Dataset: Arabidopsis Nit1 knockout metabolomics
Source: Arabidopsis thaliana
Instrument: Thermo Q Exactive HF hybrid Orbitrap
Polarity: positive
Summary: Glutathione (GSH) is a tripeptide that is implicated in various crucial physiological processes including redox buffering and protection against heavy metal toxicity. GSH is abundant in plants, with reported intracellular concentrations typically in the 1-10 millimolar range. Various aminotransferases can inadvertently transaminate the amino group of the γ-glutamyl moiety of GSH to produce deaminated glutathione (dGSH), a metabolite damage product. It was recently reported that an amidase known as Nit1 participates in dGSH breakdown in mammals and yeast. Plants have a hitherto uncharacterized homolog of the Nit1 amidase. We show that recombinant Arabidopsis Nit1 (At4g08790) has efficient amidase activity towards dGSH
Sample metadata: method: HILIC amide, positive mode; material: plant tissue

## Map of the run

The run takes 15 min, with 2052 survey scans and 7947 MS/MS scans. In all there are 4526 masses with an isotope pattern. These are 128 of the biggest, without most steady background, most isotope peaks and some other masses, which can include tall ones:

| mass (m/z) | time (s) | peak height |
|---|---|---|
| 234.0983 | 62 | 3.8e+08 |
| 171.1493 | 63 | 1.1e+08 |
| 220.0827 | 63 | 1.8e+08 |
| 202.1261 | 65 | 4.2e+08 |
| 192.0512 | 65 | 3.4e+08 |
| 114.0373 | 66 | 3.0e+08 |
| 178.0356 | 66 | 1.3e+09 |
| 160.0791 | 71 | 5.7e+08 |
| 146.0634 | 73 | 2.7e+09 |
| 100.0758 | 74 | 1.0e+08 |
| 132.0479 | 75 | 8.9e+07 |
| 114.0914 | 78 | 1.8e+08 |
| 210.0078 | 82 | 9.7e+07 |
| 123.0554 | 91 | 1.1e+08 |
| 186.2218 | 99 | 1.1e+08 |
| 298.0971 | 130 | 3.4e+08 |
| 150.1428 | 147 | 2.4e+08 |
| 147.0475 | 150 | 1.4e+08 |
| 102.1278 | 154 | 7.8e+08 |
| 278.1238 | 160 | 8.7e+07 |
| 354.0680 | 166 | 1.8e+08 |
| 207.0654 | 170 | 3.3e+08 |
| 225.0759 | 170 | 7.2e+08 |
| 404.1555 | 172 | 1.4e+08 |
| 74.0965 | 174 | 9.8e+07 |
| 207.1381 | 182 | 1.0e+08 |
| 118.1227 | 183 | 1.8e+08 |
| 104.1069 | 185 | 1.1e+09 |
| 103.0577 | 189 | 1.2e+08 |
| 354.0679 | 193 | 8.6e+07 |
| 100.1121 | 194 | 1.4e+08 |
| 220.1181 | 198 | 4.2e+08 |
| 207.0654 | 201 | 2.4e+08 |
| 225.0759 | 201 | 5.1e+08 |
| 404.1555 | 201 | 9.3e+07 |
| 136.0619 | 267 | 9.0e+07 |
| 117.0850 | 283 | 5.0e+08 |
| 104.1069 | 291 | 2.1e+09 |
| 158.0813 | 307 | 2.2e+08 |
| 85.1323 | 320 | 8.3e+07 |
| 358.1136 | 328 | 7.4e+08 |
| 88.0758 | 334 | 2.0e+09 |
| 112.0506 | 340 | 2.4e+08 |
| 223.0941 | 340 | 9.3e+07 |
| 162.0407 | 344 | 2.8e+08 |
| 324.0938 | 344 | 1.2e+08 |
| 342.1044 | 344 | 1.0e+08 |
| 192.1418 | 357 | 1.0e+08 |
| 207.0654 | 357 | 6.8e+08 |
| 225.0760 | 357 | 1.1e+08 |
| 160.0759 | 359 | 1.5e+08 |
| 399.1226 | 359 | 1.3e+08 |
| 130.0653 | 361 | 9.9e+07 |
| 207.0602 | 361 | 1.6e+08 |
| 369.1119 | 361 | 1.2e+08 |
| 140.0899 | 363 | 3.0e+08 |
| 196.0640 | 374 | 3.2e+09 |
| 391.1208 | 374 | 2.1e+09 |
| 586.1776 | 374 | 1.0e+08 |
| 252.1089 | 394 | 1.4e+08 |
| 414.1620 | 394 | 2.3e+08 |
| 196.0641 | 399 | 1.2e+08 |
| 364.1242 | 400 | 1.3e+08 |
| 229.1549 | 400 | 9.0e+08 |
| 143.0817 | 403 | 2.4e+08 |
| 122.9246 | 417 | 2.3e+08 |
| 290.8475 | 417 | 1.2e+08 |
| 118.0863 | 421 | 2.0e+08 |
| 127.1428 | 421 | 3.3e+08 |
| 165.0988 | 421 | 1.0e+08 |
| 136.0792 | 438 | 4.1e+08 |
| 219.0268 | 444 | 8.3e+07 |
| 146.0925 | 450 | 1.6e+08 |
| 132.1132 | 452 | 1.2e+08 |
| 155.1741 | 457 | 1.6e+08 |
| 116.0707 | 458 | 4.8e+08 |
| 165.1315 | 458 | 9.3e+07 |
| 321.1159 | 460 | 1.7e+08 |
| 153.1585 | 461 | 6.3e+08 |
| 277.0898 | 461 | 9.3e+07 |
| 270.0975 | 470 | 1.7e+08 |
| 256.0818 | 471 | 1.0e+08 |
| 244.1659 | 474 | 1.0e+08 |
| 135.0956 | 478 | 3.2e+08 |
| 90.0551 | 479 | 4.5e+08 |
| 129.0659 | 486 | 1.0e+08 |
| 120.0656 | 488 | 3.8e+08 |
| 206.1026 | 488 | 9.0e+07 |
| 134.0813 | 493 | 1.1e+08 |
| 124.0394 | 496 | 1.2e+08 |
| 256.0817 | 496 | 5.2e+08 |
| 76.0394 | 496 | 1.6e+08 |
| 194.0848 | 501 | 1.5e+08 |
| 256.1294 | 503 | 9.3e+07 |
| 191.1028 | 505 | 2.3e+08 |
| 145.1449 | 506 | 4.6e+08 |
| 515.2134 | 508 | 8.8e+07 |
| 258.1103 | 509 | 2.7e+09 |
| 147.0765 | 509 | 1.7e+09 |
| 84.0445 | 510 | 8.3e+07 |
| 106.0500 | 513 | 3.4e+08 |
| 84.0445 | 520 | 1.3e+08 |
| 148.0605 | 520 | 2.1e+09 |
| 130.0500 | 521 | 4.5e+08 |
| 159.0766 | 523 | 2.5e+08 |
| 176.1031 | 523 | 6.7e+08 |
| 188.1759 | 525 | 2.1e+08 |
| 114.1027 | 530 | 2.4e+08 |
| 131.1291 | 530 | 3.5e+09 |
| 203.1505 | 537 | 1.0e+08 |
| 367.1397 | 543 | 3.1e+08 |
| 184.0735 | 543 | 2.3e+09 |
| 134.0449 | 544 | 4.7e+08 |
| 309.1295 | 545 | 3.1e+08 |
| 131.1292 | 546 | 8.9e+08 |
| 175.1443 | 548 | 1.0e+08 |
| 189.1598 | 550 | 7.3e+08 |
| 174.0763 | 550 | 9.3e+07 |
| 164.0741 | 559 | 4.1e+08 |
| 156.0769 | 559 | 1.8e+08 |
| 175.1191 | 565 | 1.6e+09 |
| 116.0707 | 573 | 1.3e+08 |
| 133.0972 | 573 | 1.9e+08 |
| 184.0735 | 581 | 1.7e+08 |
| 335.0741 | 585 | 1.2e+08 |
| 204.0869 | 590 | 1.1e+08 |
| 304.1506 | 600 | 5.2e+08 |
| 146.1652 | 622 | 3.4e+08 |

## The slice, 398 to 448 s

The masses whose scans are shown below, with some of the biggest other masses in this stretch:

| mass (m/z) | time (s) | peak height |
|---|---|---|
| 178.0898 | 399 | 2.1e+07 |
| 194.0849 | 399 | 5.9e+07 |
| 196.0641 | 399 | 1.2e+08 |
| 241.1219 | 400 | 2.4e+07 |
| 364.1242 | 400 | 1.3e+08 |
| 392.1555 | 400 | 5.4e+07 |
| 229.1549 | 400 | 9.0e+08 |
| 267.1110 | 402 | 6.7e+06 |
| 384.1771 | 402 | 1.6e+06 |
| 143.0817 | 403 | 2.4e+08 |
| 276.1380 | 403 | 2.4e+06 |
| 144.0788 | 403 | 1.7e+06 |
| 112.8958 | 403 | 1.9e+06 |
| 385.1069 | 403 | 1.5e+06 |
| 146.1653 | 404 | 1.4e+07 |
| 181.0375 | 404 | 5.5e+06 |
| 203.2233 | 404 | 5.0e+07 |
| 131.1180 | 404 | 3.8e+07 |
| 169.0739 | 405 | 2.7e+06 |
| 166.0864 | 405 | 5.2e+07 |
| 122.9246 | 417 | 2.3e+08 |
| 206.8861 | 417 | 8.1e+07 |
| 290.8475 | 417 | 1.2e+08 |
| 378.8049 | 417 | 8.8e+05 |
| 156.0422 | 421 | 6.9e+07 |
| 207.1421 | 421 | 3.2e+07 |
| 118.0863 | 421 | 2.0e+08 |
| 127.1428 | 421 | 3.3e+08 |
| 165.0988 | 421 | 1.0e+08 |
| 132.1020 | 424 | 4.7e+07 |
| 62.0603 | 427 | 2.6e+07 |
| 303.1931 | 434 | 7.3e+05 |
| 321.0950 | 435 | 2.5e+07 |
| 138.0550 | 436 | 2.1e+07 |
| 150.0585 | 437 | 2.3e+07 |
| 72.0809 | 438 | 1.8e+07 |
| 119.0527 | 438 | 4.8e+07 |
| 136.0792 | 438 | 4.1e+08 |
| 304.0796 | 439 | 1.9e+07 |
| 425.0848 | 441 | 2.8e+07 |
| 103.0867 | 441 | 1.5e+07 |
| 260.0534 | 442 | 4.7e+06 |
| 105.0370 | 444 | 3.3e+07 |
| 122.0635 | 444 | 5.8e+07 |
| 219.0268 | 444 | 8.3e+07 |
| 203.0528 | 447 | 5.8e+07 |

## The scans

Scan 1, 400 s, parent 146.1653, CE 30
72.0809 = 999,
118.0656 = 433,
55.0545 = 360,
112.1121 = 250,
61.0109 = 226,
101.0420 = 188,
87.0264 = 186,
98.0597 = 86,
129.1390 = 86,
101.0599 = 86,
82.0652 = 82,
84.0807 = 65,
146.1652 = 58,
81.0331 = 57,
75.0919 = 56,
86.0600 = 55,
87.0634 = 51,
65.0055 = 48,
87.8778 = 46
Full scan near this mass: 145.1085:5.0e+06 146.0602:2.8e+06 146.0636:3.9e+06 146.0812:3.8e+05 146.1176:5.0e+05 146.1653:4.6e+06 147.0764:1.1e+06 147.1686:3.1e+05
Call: [M+H]+ of C7H19N3, probably spermidine, NCCCCNCCCN. Estimated probability 0.79. Class: Organonitrogen compounds. This scan alone may not settle the call. The spectrum may be mixed.
Annotated peaks:
- 55.0545 = C4H7+
- 72.0809 = C4H10N+ (piece *CCCCN)
- 75.0919 = C3H11N2+ loss of C4H9N
- 129.1390 = C7H17N2+ loss of NH3
- 146.1652 = C7H20N3+ (precursor)
Candidates for C7H19N3 [M+H]+, with the chance of each:
- spermidine, NCCCCNCCCN (79%)
- other (21%)

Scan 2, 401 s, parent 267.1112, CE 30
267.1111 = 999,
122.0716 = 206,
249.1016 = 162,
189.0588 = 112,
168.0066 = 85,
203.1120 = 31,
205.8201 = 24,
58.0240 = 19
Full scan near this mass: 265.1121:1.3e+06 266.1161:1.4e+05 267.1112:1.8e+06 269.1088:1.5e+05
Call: Best ion formula, uncertain: C11H20KN2O3+. Another ion of the same compound would help confirm this.

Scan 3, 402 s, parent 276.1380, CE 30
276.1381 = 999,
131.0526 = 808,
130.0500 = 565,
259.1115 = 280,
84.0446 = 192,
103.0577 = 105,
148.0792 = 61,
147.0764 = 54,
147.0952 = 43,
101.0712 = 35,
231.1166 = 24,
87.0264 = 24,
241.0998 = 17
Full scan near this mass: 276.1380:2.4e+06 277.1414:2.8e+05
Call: Best ion formula, uncertain: C11H22N3O3S+. Estimated probability 0.68.
Annotated peaks:
- 84.0446 = C4H6NO+ loss of C7H16N2O2S
- 101.0712 = C4H9N2O+ loss of C7H13NO2S
- 103.0577 = C5H11S+ loss of C6H11N3O3
- 130.0500 = C5H8NO3+ loss of C6H14N2S
- 131.0526 = C6H11OS+ loss of C5H11N3O2
- 147.0764 = C5H11N2O3+ loss of C6H11NS
- 147.0952 = C6H15N2S+ loss of C5H7NO3
- 148.0792 = C6H14NOS+ loss of C5H8N2O2
- 259.1115 = C11H19N2O3S+ loss of NH3
- 276.1381 = C11H22N3O3S+ (precursor)

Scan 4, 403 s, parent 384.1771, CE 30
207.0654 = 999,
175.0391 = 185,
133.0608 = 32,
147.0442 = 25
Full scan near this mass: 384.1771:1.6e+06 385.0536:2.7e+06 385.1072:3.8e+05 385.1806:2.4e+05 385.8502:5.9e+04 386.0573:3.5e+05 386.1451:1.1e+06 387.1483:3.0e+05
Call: Best ion formula, uncertain: C17H26N3O7+. Estimated probability 0.83.
Annotated peaks:
- 175.0391 = C10H7O3+
- 207.0654 = C11H11O4+ loss of C6H15N3O3

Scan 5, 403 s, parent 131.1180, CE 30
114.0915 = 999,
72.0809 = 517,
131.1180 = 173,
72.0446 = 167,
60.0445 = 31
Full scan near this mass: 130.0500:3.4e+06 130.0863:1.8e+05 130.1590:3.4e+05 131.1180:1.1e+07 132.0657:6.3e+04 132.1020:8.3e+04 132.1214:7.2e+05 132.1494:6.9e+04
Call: Best structure, with high confidence: N-acetylputrescine, CC(=O)NCCCCN (C6H14N2O, [M+H]+). Estimated probability 1.00. Class: Carboximidic acids and derivatives.
Annotated peaks:
- 72.0446 = C3H6NO+ loss of C3H9N
- 72.0809 = C4H10N+ (piece *CCCCN)
- 114.0915 = C6H12NO+ loss of NH3
- 131.1180 = C6H15N2O+ (precursor)
Candidates for C6H14N2O [M+H]+, with the chance of each:
- N-acetylputrescine, CC(=O)NCCCCN (100%)
- other (0%)

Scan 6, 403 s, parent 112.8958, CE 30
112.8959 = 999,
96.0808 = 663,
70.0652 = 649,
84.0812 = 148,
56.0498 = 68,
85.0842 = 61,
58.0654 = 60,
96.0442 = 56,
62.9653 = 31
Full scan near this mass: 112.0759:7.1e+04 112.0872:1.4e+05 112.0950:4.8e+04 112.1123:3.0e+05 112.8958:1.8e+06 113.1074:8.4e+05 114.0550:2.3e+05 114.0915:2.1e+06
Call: No annotation.

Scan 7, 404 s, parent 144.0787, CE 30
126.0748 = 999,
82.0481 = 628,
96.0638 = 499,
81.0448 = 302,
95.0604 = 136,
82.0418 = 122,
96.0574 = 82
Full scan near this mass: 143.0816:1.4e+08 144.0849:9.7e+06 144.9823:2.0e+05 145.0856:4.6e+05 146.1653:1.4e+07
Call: Fragments with one fitting formula: 95.0604 C5H7N2+, 81.0448 C4H5N2+. The spectrum may be mixed.

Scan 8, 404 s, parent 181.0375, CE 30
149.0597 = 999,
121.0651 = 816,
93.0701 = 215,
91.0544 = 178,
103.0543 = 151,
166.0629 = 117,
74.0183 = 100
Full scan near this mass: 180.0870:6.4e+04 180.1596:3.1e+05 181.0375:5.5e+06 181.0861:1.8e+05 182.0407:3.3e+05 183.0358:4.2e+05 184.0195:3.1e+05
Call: The ion is C6H10KN2O2+. Another ion of the same compound would help confirm this. Some main peaks are unassigned, so the spectrum may be mixed.

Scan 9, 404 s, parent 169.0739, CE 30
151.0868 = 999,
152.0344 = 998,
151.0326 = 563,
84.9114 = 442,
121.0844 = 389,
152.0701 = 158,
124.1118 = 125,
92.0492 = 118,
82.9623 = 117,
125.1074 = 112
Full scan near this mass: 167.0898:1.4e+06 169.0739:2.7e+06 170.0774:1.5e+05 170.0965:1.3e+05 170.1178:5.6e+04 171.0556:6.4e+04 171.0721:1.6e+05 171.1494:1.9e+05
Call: Elutes with scan 5, and the two masses fit one molecule, C6H14N2O, as [M+H]+ there and [M+K]+ here. That would make the ion C6H14KN2O+.

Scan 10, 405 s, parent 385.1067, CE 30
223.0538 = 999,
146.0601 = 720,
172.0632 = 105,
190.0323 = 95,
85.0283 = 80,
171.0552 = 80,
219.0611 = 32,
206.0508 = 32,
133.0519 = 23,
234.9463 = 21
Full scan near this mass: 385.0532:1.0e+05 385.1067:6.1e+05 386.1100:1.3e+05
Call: [M+H]+ of C16H20N2O7S; a weak lead is OCC1OC(SC(Cc2c[nH]c3cccc(O)c23)=NO)C(O)C(O)C1O or something close to it. Estimated probability 0.52. Class: Organooxygen compounds.
Annotated peaks:
- 85.0283 = C4H5O2+
- 146.0601 = C9H8NO+
- 171.0552 = C10H7N2O+
- 172.0632 = C10H8N2O+•
- 190.0323 = C10H8NOS+ loss of C6H13NO6
- 223.0538 = C10H11N2O2S+ loss of C6H10O5
Candidates for C16H20N2O7S [M+H]+, with the chance of each:
- OCC1OC(SC(Cc2c[nH]c3cccc(O)c23)=NO)C(O)C(O)C1O (41%)
- OCC1OC(SC(Cc2c[nH]c3ccc(O)cc23)=NO)C(O)C(O)C1O (in silico) (6%)
- other (53%)

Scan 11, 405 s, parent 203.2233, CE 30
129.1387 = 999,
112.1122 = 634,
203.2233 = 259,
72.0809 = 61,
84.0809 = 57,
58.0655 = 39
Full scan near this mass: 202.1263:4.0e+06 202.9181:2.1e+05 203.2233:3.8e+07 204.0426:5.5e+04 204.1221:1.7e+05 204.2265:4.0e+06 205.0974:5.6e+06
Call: C10H27N4+; most likely C10H26N4 as [M+H]+. No structure assigned. Estimated probability 1.00. Class: Organonitrogen compounds.
Annotated peaks:
- 72.0809 = C4H10N+ loss of C6H17N3
- 84.0809 = C5H10N+
- 129.1387 = C7H17N2+ loss of C3H10N2
- 203.2233 = C10H27N4+ (precursor)

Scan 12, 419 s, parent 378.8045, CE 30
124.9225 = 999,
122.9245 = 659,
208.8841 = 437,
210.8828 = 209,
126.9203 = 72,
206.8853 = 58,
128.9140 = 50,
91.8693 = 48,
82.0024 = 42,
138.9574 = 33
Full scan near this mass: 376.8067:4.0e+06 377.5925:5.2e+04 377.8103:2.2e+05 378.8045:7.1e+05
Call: Reads as inorganic or metal-containing ion. Estimated probability 0.80.

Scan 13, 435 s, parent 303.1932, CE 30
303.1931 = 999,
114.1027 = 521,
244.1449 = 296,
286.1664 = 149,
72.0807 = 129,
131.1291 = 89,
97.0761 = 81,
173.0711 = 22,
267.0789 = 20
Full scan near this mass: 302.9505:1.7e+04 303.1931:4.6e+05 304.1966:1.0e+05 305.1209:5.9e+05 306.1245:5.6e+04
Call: C15H23N6O+; most likely C15H22N6O as [M+H]+. No structure assigned. Estimated probability 0.83.
Annotated peaks:
- 72.0807 = C4H10N+
- 97.0761 = C5H9N2+
- 114.1027 = C5H12N3+ loss of C10H11N3O
- 131.1291 = C5H15N4+ loss of C10H8N2O
- 173.0711 = C10H9N2O+ loss of C5H14N4
- 244.1449 = C14H18N3O+ loss of CH5N3
- 286.1664 = C15H20N5O+ loss of NH3
- 303.1931 = C15H23N6O+ (precursor)

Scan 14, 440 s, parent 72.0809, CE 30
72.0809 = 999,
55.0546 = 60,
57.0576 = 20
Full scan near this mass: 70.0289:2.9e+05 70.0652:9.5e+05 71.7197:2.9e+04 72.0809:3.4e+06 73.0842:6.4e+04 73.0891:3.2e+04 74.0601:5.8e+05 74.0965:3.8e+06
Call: C4H10N+; most likely C4H9N as [M+H]+. No structure assigned. Estimated probability 0.92.
Annotated peaks:
- 55.0546 = C4H7+ loss of NH3
- 72.0809 = C4H10N+ (precursor)
Candidates, with the chance of each:
- Pyrrolidine, C1CCNC1 as [M+H]+ (25%)
- 1-amino-2-methylpropan-2-ol, CC(C)(O)CN as [M+H-H2O]+ (5%)
- other (70%)

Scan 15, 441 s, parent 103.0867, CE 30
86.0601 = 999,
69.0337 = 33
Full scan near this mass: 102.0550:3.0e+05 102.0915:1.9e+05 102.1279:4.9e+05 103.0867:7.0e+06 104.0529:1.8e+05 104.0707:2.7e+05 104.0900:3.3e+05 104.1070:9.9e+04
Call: [M+H]+ of C4H10N2O, probably Gabamide, NCCCC(N)=O. Estimated probability 0.79. Class: Carboxylic acids and derivatives.
Annotated peaks:
- 86.0601 = C4H8NO+ loss of NH3
Candidates for C4H10N2O [M+H]+, with the chance of each:
- Gabamide, NCCCC(N)=O (79%)
- other (21%)

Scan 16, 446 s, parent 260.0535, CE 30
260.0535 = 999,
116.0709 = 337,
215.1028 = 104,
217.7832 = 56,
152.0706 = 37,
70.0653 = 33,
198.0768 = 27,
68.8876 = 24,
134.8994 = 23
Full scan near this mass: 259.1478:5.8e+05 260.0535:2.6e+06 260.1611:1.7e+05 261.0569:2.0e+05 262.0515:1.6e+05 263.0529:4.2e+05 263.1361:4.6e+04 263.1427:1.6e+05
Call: Best ion formula, uncertain: C6H15NO8P+. This scan alone may not settle the call. Estimated probability 0.87.
Annotated peaks:
- 70.0653 = C4H8N+ loss of C2H7O8P
- 116.0709 = C5H10NO2+ loss of CH5O6P
- 260.0535 = C6H15NO8P+ (precursor)

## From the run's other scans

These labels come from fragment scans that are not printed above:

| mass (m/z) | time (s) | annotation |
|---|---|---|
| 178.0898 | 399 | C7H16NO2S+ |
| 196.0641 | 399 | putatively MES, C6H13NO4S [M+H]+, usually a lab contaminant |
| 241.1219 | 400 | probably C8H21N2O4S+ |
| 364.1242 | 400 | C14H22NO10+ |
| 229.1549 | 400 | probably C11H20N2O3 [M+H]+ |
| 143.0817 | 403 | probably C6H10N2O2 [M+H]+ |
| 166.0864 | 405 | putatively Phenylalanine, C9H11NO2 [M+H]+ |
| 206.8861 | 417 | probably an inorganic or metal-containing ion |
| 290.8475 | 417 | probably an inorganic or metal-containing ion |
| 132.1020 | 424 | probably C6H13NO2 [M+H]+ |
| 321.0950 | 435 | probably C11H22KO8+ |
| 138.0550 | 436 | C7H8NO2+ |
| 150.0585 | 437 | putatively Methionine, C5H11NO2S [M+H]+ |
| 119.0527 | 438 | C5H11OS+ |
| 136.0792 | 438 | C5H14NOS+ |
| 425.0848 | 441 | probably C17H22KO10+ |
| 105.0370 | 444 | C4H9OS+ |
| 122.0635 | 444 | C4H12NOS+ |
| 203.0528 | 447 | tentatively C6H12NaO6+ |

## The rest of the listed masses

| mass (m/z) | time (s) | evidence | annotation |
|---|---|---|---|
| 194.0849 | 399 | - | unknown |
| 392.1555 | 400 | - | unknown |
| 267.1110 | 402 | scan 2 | tentatively C11H20KN2O3+ |
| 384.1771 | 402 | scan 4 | tentatively C17H26N3O7+ |
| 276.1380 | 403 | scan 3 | tentatively C11H22N3O3S+ |
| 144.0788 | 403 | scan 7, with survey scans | probably an isotope peak of 143.0817 |
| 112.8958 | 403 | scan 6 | unknown |
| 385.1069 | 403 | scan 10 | tentatively OCC1OC(SC(Cc2c[nH]c3cccc(O)c23)=NO)C(O)C(O)C1O or an isomer, C16H20N2O7S [M+H]+ |
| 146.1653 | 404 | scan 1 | likely spermidine, C7H19N3 [M+H]+ (the spectrum may be mixed) |
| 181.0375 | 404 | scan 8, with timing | probably [M+K]+ of the molecule that gives 143.0817 (C6H10N2O2) |
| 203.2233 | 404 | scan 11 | probably C10H26N4 [M+H]+ |
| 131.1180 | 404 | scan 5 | N-acetylputrescine, C6H14N2O [M+H]+ |
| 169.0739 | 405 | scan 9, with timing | probably [M+K]+ of the molecule that gives 131.1180 (N-acetylputrescine) |
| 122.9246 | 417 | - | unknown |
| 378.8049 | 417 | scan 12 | probably an inorganic or metal-containing ion |
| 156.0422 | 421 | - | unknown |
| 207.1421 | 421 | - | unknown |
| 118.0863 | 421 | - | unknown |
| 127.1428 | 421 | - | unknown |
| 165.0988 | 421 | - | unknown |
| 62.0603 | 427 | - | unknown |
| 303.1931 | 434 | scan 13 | probably C15H22N6O [M+H]+ |
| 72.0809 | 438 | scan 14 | probably C4H9N [M+H]+ |
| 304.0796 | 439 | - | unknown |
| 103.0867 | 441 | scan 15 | likely Gabamide, C4H10N2O [M+H]+ |
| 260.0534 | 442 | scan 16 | tentatively C6H15NO8P+ |
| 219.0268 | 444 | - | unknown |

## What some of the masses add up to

- At 403 s, 2 masses probably come from one molecule, C6H10N2O2: 143.0817 [M+H]+ and 181.0375 [M+K]+.
- At 404 s, 2 masses probably come from one molecule, N-acetylputrescine (C6H14N2O): 131.1180 [M+H]+ and 169.0739 [M+K]+.